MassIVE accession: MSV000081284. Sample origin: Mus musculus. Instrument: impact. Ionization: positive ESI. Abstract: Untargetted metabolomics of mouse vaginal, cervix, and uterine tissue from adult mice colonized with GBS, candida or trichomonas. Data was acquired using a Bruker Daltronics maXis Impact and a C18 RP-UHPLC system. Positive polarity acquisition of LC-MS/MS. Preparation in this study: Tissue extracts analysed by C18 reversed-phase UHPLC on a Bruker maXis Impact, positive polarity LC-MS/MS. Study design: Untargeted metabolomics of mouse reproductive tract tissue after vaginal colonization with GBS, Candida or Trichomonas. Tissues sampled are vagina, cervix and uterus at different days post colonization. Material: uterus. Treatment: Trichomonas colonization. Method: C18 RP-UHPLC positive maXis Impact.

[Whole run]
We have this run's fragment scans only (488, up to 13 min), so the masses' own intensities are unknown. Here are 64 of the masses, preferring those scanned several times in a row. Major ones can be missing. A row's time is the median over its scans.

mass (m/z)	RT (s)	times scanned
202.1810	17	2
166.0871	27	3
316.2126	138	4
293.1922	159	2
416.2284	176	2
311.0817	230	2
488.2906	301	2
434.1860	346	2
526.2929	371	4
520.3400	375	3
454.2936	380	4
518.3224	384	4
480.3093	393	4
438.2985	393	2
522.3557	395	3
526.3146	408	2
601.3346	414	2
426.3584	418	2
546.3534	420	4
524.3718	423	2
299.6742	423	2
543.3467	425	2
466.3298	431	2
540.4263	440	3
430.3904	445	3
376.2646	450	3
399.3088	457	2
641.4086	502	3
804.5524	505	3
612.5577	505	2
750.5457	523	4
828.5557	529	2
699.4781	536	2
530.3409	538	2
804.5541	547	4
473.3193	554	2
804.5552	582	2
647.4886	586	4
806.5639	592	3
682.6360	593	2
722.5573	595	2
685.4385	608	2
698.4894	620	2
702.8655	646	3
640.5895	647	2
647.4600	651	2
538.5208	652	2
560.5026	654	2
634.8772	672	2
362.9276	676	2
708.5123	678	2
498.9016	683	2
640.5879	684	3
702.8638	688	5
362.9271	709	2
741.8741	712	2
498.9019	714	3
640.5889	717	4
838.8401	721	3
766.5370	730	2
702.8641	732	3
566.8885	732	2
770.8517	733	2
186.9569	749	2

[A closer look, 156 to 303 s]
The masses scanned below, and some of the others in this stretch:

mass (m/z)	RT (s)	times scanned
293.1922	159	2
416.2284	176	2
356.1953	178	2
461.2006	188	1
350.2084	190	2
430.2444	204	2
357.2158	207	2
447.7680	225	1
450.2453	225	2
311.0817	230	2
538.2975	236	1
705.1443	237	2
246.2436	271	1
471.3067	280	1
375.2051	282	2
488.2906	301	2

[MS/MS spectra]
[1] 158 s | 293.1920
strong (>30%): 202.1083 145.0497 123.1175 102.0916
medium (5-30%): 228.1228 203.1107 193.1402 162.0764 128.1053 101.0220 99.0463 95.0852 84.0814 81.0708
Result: By mass alone: 123.1175 C9H15+, 95.0852 C7H11+, 84.0814 C5H10N+, 81.0708 C6H9+.

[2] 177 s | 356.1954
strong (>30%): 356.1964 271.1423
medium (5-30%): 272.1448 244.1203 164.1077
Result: Likely formula C18H27N3O3 ([M+Na]+, ion C18H27N3NaO3+). This ion alone may not settle the call. (p = 0.85).
Peak assignments:
356.1964 C18H27N3NaO3+ precursor
271.1423 C14H20N2NaO2+ (loss of C4H7NO)
164.1077 C10H14NO+

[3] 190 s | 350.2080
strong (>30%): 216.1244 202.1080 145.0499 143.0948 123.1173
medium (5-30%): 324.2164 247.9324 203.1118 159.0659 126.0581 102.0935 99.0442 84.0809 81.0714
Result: Likely formula C18H27N3O4 ([M+H]+, ion C18H28N3O4+). A better scan would help confirm this. (p = 0.75).
Peak assignments:
216.1244 C10H18NO4+
202.1080 C9H16NO4+
159.0659 C7H11O4+
145.0499 C6H9O4+
123.1173 C9H15+
99.0442 C5H7O2+
84.0809 C5H10N+
Ranked candidates for C18H27N3O4 [M+H]+:
6% Leu-Ala-Phe, CC(C)CC(N)C(=O)NC(C)C(=O)NC(Cc1ccccc1)C(=O)O
6% Phe-Ala-Ile, CCC(C)C(NC(=O)C(C)NC(=O)C(N)Cc1ccccc1)C(=O)O
4% Phe-Ile-Ala, CCC(C)C(NC(=O)C(N)Cc1ccccc1)C(=O)NC(C)C(=O)O
4% Ala-Phe-Leu, CC(C)CC(NC(=O)C(Cc1ccccc1)NC(=O)C(C)N)C(=O)O
4% Phe-Leu-Ala, CC(C)CC(NC(=O)C(N)Cc1ccccc1)C(=O)NC(C)C(=O)O
76% not listed

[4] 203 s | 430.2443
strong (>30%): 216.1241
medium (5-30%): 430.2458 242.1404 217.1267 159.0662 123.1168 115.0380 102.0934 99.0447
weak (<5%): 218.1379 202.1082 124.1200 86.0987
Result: [M+H]+ of C21H35NO8, probably COC(=O)CCC(=O)OCCN1C(C)(C)CC(OC(=O)CCC(=O)OC)CC1(C)C. (p = 0.78). Class: Carboxylic acids and derivatives.
Peak assignments:
430.2458 C21H36NO8+ precursor
242.1404 C12H20NO4+
216.1241 C10H18NO4+
159.0662 C7H11O4+ from *CCOC(=O)CCC(=O)OC
123.1168 C9H15+
99.0447 C5H7O2+
Ranked candidates for C21H35NO8 [M+H]+:
78% COC(=O)CCC(=O)OCCN1C(C)(C)CC(OC(=O)CCC(=O)OC)CC1(C)C
22% not listed

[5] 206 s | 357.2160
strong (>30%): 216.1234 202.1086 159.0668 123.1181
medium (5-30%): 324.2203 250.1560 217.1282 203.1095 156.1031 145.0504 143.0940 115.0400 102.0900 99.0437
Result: Probably not a sample metabolite as such: magnesium adduct ion, MgC17H34N2O2Cl+. (p = 0.51)

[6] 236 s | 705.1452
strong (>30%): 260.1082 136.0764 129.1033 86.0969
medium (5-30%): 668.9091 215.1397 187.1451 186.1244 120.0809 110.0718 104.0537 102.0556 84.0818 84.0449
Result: By mass alone: 129.1033 C6H13N2O+, 120.0809 C8H10N+, 102.0556 C4H8NO2+, 86.0969 C5H12N+, 84.0818 C5H10N+, 84.0449 C4H6NO+. Commonly read as 120.0809 (phenylalanine immonium), 86.0969 (leucine or isoleucine immonium), 84.0818 (lysine or pipecolate immonium), though other structures fit.

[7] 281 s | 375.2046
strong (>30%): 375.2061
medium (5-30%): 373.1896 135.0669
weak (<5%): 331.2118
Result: Tentative composition C22H28N2NaO2+.

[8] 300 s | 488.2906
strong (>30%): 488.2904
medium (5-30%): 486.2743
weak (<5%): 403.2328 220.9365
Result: Tentative composition C28H39N3NaO3+. A better scan would help confirm this.

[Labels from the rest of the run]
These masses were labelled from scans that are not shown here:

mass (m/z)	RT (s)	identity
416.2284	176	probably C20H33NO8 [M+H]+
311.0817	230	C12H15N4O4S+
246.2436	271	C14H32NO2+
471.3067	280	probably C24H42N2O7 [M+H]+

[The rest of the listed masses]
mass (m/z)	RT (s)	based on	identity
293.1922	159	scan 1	unknown
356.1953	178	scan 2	probably C18H27N3O3 [M+Na]+
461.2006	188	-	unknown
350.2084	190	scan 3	probably C18H27N3O4 [M+H]+
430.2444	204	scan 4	likely COC(=O)CCC(=O)OCCN1C(C)(C)CC(OC(=O)CCC(=O)OC)CC1(C)C, C21H35NO8 [M+H]+, usually a lab contaminant
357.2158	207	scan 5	probably a magnesium adduct ion
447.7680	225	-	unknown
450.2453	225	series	likely a PEG-type polymer or detergent, in a series with steps of C2H4O
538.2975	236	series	likely a PEG-type polymer or detergent, in a series with steps of C2H4O
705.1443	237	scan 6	unknown
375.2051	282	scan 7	tentatively C22H28N2NaO2+
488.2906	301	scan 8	tentatively C28H39N3NaO3+